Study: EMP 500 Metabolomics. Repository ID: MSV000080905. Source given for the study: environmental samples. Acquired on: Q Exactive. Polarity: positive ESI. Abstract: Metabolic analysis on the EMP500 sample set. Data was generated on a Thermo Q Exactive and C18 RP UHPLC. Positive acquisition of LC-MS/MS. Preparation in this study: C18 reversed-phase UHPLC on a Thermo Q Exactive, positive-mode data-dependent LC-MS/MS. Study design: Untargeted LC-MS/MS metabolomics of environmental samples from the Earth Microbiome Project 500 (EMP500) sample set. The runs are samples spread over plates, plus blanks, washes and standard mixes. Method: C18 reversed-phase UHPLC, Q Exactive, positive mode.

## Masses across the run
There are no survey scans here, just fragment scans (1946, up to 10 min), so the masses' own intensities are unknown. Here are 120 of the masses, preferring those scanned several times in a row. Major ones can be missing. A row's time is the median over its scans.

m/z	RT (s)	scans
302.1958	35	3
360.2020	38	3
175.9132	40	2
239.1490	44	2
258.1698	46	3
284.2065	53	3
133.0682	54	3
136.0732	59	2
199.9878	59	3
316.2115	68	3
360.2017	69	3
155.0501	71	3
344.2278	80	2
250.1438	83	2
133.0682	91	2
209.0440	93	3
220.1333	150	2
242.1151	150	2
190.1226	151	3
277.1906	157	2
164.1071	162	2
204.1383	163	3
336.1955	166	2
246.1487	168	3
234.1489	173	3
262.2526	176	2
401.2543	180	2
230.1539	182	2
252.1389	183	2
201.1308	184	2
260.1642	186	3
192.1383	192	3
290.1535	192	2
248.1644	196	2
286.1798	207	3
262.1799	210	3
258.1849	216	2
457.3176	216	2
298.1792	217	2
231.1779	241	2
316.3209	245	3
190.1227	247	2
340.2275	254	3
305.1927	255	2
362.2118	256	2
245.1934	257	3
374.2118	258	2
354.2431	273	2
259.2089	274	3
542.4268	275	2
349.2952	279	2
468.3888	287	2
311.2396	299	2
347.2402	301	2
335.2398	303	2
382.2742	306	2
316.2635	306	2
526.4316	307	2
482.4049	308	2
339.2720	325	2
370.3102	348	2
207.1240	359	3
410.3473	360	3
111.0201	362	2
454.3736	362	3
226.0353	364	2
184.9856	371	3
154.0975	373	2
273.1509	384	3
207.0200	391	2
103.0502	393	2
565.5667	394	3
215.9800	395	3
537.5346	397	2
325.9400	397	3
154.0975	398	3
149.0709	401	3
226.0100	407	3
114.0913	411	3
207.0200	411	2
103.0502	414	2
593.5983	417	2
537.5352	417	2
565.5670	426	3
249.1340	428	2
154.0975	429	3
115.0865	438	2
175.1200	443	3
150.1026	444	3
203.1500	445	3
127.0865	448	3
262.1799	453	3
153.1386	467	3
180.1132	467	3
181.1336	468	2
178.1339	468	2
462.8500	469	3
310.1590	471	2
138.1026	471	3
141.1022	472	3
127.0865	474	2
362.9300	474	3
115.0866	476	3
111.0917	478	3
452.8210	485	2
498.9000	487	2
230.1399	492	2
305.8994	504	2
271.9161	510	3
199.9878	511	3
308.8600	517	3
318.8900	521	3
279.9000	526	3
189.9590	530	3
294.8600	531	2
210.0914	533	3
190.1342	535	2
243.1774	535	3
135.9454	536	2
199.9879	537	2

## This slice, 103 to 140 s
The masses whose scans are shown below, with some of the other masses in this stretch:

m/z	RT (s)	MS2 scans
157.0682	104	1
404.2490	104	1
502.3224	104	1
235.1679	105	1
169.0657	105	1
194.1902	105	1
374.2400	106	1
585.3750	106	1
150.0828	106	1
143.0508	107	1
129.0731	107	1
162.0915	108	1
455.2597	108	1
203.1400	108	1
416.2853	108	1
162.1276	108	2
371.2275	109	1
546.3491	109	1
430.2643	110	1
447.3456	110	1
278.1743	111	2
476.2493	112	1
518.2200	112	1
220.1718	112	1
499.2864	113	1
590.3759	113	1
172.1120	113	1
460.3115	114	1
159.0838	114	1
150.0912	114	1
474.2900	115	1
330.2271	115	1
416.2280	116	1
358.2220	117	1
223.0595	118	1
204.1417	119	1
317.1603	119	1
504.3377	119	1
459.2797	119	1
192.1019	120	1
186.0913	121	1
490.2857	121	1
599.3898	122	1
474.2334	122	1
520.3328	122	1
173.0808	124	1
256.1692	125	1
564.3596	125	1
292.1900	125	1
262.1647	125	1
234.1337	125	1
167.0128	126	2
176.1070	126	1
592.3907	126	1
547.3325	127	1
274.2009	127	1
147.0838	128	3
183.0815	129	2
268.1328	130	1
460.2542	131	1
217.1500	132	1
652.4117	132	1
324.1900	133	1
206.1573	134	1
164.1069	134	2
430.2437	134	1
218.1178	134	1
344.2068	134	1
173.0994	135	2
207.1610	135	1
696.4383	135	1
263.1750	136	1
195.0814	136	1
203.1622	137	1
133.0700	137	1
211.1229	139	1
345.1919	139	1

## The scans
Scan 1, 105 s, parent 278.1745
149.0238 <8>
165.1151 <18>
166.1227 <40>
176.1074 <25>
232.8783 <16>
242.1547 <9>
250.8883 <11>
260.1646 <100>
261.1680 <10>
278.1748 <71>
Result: C16H24NO3+; most likely C16H23NO3 as [M+H]+. No structure assigned. Estimated probability 0.83.
Peaks: 278.1748: precursor | 260.1646: C16H22NO2+ (H2O lost) | 242.1547: C16H20NO+ (2 H2O lost) | 176.1074: C11H14NO+ (C5H10O2 lost) | 166.1227: C10H16NO+ (C6H8O2 lost) | 165.1151: C10H15NO+• | 149.0238: C8H5O3+ (C8H19N lost)

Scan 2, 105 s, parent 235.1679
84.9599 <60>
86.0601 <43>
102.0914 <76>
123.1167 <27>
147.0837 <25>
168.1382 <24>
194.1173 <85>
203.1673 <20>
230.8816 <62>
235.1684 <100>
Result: Best ion formula, uncertain: C15H23O2+. This scan alone may not settle the call. Some main peaks are unassigned, so the spectrum may be mixed.

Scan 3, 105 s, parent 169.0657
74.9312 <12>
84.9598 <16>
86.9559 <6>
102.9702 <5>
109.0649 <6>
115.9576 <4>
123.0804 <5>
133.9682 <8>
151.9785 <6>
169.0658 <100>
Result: Best ion formula, uncertain: C7H14NaOS+. This ion alone may not settle the call.

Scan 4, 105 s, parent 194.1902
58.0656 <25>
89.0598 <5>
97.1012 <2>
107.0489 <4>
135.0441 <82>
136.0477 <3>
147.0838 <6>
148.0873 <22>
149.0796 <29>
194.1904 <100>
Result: Best ion formula, uncertain: C13H24N+.

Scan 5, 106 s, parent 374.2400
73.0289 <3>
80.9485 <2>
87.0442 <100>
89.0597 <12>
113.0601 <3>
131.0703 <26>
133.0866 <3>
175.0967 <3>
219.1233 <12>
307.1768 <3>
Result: Best ion formula, uncertain: C15H36NO9+. Estimated probability 0.66.
Structure candidates for C15H32O9 [M+NH4]+, most likely first: COC(O)COCCOCCOCCOCCOCCOCCO (41%) | none of these (59%)
Peaks: 131.0703: C6H11O3+ | 89.0597: C4H9O2+ | 87.0442: C4H7O2+

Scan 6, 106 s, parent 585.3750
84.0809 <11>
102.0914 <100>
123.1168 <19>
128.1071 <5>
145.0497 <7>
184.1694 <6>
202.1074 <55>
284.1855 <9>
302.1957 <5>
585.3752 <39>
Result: Best ion formula, uncertain: C30H53N2O9+. Estimated probability 0.69.
Structure candidates for C30H52N2O9 [M+H]+, most likely first: CC1(C)CC(OC(=O)CCC(=O)OC2CC(C)(C)N(CCOC(=O)CCC(=O)O)C(C)(C)C2)CC(C)(C)N1CCO (in silico) (10%) | none of these (90%)
Peaks: 585.3752: precursor | 302.1957: C15H28NO5+ | 284.1855: C15H26NO4+ | 202.1074: C9H16NO4+ | 184.1694: C11H22NO+ | 145.0497: C6H9O4+ | 128.1071: C7H14NO+ | 123.1168: C9H15+ | 102.0914: C5H12NO+ | 84.0809: C5H10N+

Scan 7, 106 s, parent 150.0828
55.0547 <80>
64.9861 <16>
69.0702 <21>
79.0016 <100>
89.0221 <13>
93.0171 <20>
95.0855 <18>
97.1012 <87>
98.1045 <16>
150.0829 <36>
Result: No confident match or formula.

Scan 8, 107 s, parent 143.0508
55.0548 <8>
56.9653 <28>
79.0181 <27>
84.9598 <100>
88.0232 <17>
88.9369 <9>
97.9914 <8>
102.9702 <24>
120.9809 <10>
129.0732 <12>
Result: No confident match or formula.

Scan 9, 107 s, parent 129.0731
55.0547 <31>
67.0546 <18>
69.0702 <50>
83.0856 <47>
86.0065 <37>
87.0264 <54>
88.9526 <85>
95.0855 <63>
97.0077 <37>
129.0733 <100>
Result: Composition C7H13S+; not identified further. Estimated probability 0.97.
Peaks: 129.0733: precursor | 95.0855: C7H11+ (H2S lost) | 87.0264: C4H7S+ (C3H6 lost) | 83.0856: C6H11+ (CH2S lost) | 69.0702: C5H9+ (C2H4S lost) | 67.0546: C5H7+ (C2H6S lost) | 55.0547: C4H7+ (C3H6S lost)

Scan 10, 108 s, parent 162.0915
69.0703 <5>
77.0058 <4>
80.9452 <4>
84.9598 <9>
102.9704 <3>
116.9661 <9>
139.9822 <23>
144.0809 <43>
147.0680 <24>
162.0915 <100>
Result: C10H12NO+; most likely C10H11NO as [M+H]+. No structure assigned. Estimated probability 0.88.
Structure candidates for C10H11NO [M+H]+, most likely first: 2,3-dimethylindol-3-ol, CC1=Nc2ccccc2C1(C)O (29%) | 3,3-dimethyl-1H-indol-2-one, CC1(C)C(=O)Nc2ccccc21 (10%) | none of these (61%)
Peaks: 162.0915: precursor | 147.0680: C9H9NO+• | 144.0809: C10H10N+ (H2O lost) | 69.0703: C5H9+ (C5H3NO lost)

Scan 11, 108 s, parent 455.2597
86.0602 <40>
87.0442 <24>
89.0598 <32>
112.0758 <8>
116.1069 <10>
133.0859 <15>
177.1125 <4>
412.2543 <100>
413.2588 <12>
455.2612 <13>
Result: Losses from the precursor: HNCO to 412.2543. Small ions: 112.0758 C6H10NO+, 89.0598 C4H9O2+, 87.0442 C4H7O2+, 86.0602 C4H8NO+. Ranked ion formulas (unconfirmed): C19H39N2O10+ 0.27.

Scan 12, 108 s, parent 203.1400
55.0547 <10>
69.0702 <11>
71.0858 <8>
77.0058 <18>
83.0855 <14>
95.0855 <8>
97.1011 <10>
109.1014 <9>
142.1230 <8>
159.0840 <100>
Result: Small ions: 142.1230 C8H16NO+, 109.1014 C8H13+, 97.1011 C7H13+, 95.0855 C7H11+, 83.0855 C6H11+, 71.0858 C5H11+, 69.0702 C5H9+, 55.0547 C4H7+.

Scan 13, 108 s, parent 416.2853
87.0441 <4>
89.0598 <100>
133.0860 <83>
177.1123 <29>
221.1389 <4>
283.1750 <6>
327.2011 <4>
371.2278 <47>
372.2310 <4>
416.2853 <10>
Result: C18H42NO9+; most likely C18H38O9 as [M+NH4]+. No structure assigned. Estimated probability 0.84. Class: Organooxygen compounds.
Structure candidates for C18H38O9 [M+NH4]+, most likely first: 3,6,9,12,15,18,21,24-octaoxahexacosan-1-ol, CCOCCOCCOCCOCCOCCOCCOCCOCCO (41%) | none of these (59%)
Peaks: 416.2853: precursor | 371.2278: C16H35O9+ (C2H7N lost) | 327.2011: C14H31O8+ (C4H11NO lost) | 283.1750: C12H27O7+ (C6H15NO2 lost) | 221.1389: C10H21O5+ | 177.1123: C8H17O4+ | 133.0860: C6H13O3+ | 89.0598: C4H9O2+ | 87.0441: C4H7O2+

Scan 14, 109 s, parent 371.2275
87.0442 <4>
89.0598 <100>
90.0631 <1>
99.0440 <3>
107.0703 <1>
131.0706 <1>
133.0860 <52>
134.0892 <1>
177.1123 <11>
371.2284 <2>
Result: [M+H]+ of C16H34O9, probably Octaethylene glycol, OCCOCCOCCOCCOCCOCCOCCOCCO. Estimated probability 0.74. Class: Organooxygen compounds.
Structure candidates for C16H34O9 [M+H]+, most likely first: Octaethylene glycol, OCCOCCOCCOCCOCCOCCOCCOCCO (74%) | none of these (26%)
Peaks: 371.2284: precursor | 177.1123: C8H17O4+ (piece *CCOCCOCCOCCO) | 133.0860: C6H13O3+ (piece *CCOCCOCCO) | 89.0598: C4H9O2+ (piece *CCOCCO)

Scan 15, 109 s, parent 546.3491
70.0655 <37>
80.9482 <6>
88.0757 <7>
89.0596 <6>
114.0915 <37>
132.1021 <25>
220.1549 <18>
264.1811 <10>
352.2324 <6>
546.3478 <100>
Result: C24H52NO12+; most likely C24H51NO12 as [M+H]+. No structure assigned. This scan alone may not settle the call. Estimated probability 0.70.
Structure candidates for C24H51NO12 [M+H]+, most likely first: OCCOCCOCCOCCOCCOCCNCCOCCOCCOCCOCCOCCO (10%) | OCCOCCOCCOCCNCCOCCOCCOCCOCCOCCOCCOCCO (5%) | OCCOCCOCCOCCOCCNCCOCCOCCOCCOCCOCCOCCO (3%) | none of these (82%)
Peaks: 546.3478: precursor | 352.2324: C16H34NO7+ (C8H18O5 lost) | 264.1811: C12H26NO5+ | 220.1549: C10H22NO4+ | 132.1021: C6H14NO2+ | 114.0915: C6H12NO+ | 89.0596: C4H9O2+ | 88.0757: C4H10NO+ | 70.0655: C4H8N+

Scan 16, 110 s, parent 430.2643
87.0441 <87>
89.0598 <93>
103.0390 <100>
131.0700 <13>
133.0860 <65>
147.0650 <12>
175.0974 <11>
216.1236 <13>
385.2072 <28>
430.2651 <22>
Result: Tentatively CCOC(=O)COCCOCCOCCOCCOCCOCCOCCO (C18H36O10, [M+NH4]+). Estimated probability 0.68. Class: Carboxylic acids and derivatives.
Structure candidates for C18H36O10 [M+NH4]+, most likely first: CCOC(=O)COCCOCCOCCOCCOCCOCCOCCO (68%) | COC(=O)CCOCCOCCOCCOCCOCCOCCOCCO (5%) | none of these (27%)
Peaks: 430.2651: precursor | 385.2072: C16H33O10+ (C2H7N lost) | 216.1236: C10H18NO4+ | 175.0974: C8H15O4+ | 147.0650: C6H11O4+ | 133.0860: C6H13O3+ | 131.0700: C6H11O3+ | 103.0390: C4H7O3+ | 89.0598: C4H9O2+ | 87.0441: C4H7O2+

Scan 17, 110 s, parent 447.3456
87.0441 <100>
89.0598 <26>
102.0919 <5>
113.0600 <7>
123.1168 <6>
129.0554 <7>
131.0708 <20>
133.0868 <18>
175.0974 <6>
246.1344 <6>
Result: Best ion formula, uncertain: C28H47O4+. This scan alone may not settle the call. Estimated probability 0.89.
Peaks: 175.0974: C8H15O4+ | 131.0708: C6H11O3+ | 129.0554: C6H9O3+ | 123.1168: C9H15+ | 113.0600: C6H9O2+ | 87.0441: C4H7O2+

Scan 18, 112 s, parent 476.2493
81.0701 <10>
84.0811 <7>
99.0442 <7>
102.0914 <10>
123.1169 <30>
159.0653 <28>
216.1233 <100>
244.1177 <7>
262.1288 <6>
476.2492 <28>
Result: Ranked ion formulas (unconfirmed): C22H38NO10+ 0.86. Assuming C22H38NO10+: peaks explained: 262.1288 C11H20NO6+, 244.1177 C11H18NO5+, 216.1233 C10H18NO4+, 159.0653 C7H11O4+, 123.1169 C9H15+, 99.0442 C5H7O2+, 81.0701 C6H9+.

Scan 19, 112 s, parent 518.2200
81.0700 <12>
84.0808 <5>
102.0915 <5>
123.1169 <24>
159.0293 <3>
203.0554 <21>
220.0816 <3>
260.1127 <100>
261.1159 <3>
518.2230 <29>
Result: Small ions: 123.1169 C9H15+, 84.0808 C5H10N+, 81.0700 C6H9+. Ranked ion formulas (unconfirmed): C27H36NO7S+ 0.42.

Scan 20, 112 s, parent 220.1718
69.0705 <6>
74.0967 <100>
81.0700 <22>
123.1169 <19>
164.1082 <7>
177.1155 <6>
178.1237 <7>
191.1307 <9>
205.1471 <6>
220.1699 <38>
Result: C14H22NO+; most likely C14H21NO as [M+H]+. No structure assigned. Estimated probability 0.73.
Peaks: 220.1699: precursor | 178.1237: C11H16NO+ (C3H6 lost) | 123.1169: C9H15+ (C5H7NO lost) | 81.0700: C6H9+ (C8H13NO lost) | 74.0967: C4H12N+ (C10H10O lost) | 69.0705: C5H9+ (C9H13NO lost)

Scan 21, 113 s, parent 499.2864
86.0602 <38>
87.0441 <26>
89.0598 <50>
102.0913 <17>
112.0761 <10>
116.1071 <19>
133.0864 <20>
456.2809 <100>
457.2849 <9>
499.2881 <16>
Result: Best ion formula, uncertain: C22H39N6O7+. This scan alone may not settle the call. Estimated probability 0.69.
Peaks: 499.2881: precursor | 456.2809: C21H38N5O6+ (HNCO lost) | 133.0864: C6H13O3+ | 116.1071: C6H14NO+ | 112.0761: C6H10NO+ | 102.0913: C5H12NO+ | 89.0598: C4H9O2+ | 87.0441: C4H7O2+ | 86.0602: C4H8NO+

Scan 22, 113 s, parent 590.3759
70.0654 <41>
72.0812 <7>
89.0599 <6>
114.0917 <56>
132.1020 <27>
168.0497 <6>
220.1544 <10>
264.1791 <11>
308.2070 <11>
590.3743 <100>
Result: Small ions: 132.1020 C6H14NO2+, 114.0917 C6H12NO+, 89.0599 C4H9O2+, 72.0812 C4H10N+, 70.0654 C4H8N+. Ranked ion formulas (unconfirmed): C26H56NO13+ 0.41.

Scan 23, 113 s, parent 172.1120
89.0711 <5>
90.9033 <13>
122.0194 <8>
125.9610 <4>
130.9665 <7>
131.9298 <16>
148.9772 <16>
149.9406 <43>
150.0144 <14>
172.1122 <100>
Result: Best ion formula, uncertain: C12H14N+. This ion alone may not settle the call. Some main peaks are unassigned, so the spectrum may be mixed.

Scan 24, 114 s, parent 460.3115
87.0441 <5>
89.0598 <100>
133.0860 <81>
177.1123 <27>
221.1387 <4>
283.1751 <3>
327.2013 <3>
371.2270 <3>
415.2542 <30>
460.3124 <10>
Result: Tentatively PEG-10EO, CCOCCOCCOCCOCCOCCOCCOCCOCCOCCO (C20H42O10, [M+NH4]+). Estimated probability 0.55. Class: Organooxygen compounds.
Structure candidates for C20H42O10 [M+NH4]+, most likely first: PEG-10EO, CCOCCOCCOCCOCCOCCOCCOCCOCCOCCO (55%) | none of these (45%)
Peaks: 460.3124: precursor | 415.2542: C18H39O10+ (C2H7N lost) | 221.1387: C10H21O5+ | 177.1123: C8H17O4+ | 133.0860: C6H13O3+ | 89.0598: C4H9O2+ | 87.0441: C4H7O2+

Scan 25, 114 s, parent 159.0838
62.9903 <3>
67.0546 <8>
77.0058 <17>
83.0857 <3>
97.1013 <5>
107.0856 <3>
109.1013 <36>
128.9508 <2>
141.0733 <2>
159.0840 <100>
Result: C8H15OS+; most likely C8H14OS as [M+H]+. No structure assigned. Estimated probability 0.76.
Structure candidates for C8H14OS [M+H]+, most likely first: 1-oxido-4-propan-2-ylidenethian-1-ium, CC(C)=C1CC[S+]([O-])CC1 (5%) | O=S=CCC1CCCCC1 (in silico) (5%) | none of these (90%)
Peaks: 159.0840: precursor | 141.0733: C8H13S+ (H2O lost) | 109.1013: C8H13+ (H2OS lost) | 107.0856: C8H11+ | 97.1013: C7H13+ (CH2OS lost) | 83.0857: C6H11+ (C2H4OS lost) | 77.0058: C2H5OS+ (C6H10 lost) | 67.0546: C5H7+ (C3H8OS lost) | 62.9903: CH3OS+ (C7H12 lost)

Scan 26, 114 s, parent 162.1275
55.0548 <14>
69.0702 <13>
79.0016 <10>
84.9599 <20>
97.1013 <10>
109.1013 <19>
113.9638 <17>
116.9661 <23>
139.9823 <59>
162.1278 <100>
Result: Composition C11H16N+; not identified further. This scan alone may not settle the call.

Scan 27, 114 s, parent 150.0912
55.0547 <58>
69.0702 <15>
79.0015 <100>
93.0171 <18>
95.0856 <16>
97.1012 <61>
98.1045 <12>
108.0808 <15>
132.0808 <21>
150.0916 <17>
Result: C9H12NO+; most likely C9H11NO as [M+H]+. No structure assigned.

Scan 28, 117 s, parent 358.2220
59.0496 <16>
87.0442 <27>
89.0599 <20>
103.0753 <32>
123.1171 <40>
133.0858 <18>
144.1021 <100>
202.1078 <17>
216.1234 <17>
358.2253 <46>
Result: Best ion formula, uncertain: C18H32NO6+. Estimated probability 0.53.
Peaks: 358.2253: precursor | 216.1234: C10H18NO4+ (C8H14O2 lost) | 202.1078: C9H16NO4+ (C9H16O2 lost) | 144.1021: C7H14NO2+ | 133.0858: C6H13O3+ | 123.1171: C9H15+ | 103.0753: C5H11O2+ | 89.0599: C4H9O2+ | 87.0442: C4H7O2+ | 59.0496: C3H7O+

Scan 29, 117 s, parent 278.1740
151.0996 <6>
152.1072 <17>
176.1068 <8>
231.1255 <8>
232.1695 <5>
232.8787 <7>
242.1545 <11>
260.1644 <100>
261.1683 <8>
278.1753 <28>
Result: C16H24NO3+; most likely C16H23NO3 as [M+H]+. No structure assigned. Estimated probability 0.82.
Peaks: 278.1753: precursor | 260.1644: C16H22NO2+ (H2O lost) | 242.1545: C16H20NO+ (2 H2O lost) | 232.1695: C15H22NO+ (CH2O2 lost) | 176.1068: C11H14NO+ (C5H10O2 lost) | 152.1072: C9H14NO+ (C7H10O2 lost)

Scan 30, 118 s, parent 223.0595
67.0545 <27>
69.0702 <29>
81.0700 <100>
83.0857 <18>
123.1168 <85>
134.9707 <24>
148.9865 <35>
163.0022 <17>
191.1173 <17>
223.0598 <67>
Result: Composition C11H11O5+; not identified further. May be an in-source fragment.

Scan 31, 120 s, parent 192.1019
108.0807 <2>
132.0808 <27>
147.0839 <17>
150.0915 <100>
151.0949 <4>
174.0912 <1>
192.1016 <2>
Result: Composition C11H14NO2+; not identified further. Estimated probability 1.00. Class: Pyridines and derivatives.
Peaks: 192.1016: precursor | 150.0915: C9H12NO+ (C2H2O lost) | 132.0808: C9H10N+ (C2H4O2 lost)

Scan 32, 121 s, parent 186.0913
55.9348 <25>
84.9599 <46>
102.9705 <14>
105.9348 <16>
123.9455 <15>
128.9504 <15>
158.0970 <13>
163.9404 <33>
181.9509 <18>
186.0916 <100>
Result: Composition C12H12NO+; not identified further. This ion alone may not settle the call.

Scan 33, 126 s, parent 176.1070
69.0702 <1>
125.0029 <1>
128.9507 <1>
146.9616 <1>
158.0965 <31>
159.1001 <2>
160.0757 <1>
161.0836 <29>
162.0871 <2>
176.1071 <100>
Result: C11H14NO+; most likely C11H13NO as [M+H]+. No structure assigned. Estimated probability 0.82.
Structure candidates for C11H13NO [M+H]+, most likely first: P-Dimethylaminocinnamaldehyde, CN(C)c1ccc(C=CC=O)cc1 (24%) | 2,4,7-trimethyl-1H-indol-6-ol, Cc1cc2c(C)cc(O)c(C)c2[nH]1 (4%) | none of these (72%)
Peaks: 176.1071: precursor | 161.0836: C10H11NO+• | 158.0965: C11H12N+ (H2O lost)

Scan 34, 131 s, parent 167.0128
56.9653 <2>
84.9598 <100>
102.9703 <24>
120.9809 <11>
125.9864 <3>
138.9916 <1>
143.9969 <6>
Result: Reads as calcium adduct ion (CaC5H7N2O2+). Estimated probability 0.89.

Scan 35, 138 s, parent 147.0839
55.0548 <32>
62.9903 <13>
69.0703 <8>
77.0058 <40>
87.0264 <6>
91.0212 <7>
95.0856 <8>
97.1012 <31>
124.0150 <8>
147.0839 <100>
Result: C7H15OS+; most likely C7H14OS as [M+H]+. No structure assigned. Estimated probability 0.85.
Peaks: 147.0839: precursor | 97.1012: C7H13+ (H2OS lost) | 95.0856: C7H11+ | 91.0212: C3H7OS+ (C4H8 lost) | 87.0264: C4H7S+ (C3H8O lost) | 77.0058: C2H5OS+ (C5H10 lost) | 69.0703: C5H9+ (C2H6OS lost) | 62.9903: CH3OS+ (C6H12 lost) | 55.0548: C4H7+ (C3H8OS lost)

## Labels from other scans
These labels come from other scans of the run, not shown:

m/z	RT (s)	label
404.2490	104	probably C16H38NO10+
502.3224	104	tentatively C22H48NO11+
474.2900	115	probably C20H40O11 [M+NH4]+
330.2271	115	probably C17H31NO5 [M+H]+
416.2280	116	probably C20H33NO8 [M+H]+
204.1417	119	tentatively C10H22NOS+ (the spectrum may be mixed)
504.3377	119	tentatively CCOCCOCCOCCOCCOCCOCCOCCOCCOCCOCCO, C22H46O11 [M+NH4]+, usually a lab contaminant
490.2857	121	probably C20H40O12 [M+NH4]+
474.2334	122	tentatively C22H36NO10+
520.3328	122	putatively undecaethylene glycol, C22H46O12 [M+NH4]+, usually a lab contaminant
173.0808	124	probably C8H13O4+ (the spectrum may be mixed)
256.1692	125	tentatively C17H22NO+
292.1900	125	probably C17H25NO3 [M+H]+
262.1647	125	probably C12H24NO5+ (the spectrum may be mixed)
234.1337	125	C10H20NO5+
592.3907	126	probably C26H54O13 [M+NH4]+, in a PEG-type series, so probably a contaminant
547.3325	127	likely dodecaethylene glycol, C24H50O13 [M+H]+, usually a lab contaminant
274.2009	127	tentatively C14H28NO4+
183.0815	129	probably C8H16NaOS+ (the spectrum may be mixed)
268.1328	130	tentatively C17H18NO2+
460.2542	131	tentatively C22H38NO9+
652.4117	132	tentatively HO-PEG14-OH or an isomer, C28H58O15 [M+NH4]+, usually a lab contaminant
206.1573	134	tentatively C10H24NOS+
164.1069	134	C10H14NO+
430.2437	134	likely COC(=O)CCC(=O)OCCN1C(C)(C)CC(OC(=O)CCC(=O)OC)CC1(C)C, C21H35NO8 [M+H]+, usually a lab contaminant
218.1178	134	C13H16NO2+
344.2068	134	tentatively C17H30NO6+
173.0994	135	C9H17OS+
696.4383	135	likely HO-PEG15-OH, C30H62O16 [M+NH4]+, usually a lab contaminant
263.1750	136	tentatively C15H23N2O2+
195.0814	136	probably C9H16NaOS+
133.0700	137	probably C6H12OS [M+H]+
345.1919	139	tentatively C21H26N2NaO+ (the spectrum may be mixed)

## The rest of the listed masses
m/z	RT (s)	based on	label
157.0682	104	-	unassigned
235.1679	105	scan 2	tentatively C15H23O2+ (the spectrum may be mixed)
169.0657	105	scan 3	tentatively C7H14NaOS+
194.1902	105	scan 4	tentatively C13H24N+
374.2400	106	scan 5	tentatively C15H36NO9+
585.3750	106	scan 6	tentatively C30H53N2O9+
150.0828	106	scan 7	unassigned
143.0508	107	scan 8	unassigned
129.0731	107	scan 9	C7H13S+
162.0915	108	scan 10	probably C10H11NO [M+H]+
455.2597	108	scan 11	unassigned
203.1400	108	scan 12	unassigned
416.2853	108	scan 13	probably C18H38O9 [M+NH4]+, in a PEG-type series, so probably a contaminant
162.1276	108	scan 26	probably C11H16N+
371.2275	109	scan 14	likely Octaethylene glycol, C16H34O9 [M+H]+, usually a lab contaminant
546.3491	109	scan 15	probably C24H51NO12 [M+H]+
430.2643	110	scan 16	tentatively CCOC(=O)COCCOCCOCCOCCOCCOCCOCCO, C18H36O10 [M+NH4]+, usually a lab contaminant
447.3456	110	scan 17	tentatively C28H47O4+
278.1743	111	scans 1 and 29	probably C16H23NO3 [M+H]+
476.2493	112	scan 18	unassigned
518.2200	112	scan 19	unassigned
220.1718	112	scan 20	probably C14H21NO [M+H]+
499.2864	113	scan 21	tentatively C22H39N6O7+
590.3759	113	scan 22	unassigned
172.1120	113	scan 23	tentatively C12H14N+ (the spectrum may be mixed)
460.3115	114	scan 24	tentatively PEG-10EO, C20H42O10 [M+NH4]+, usually a lab contaminant
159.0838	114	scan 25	probably C8H14OS [M+H]+
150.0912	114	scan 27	probably C9H11NO [M+H]+
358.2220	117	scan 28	tentatively C18H32NO6+
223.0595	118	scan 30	probably C11H11O5+
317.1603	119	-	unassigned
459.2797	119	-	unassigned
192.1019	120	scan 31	C11H14NO2+
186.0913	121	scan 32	probably C12H12NO+
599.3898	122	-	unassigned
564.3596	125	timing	probably [M+NH4]+ of the molecule that gives 547.3325 (likely dodecaethylene glycol), usually a lab contaminant
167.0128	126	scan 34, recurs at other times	probably a calcium adduct ion (perhaps background, or a peak's tail)
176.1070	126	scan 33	probably C11H13NO [M+H]+
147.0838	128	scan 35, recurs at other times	probably C7H14OS [M+H]+ (perhaps background, or a peak's tail)
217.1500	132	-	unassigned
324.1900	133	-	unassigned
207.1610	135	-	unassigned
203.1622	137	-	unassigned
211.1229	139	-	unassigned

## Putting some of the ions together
- At 127 s, 2 masses probably come from one molecule, likely dodecaethylene glycol (C24H50O13), usually a lab contaminant: 547.3325 [M+H]+ and 564.3596 [M+NH4]+.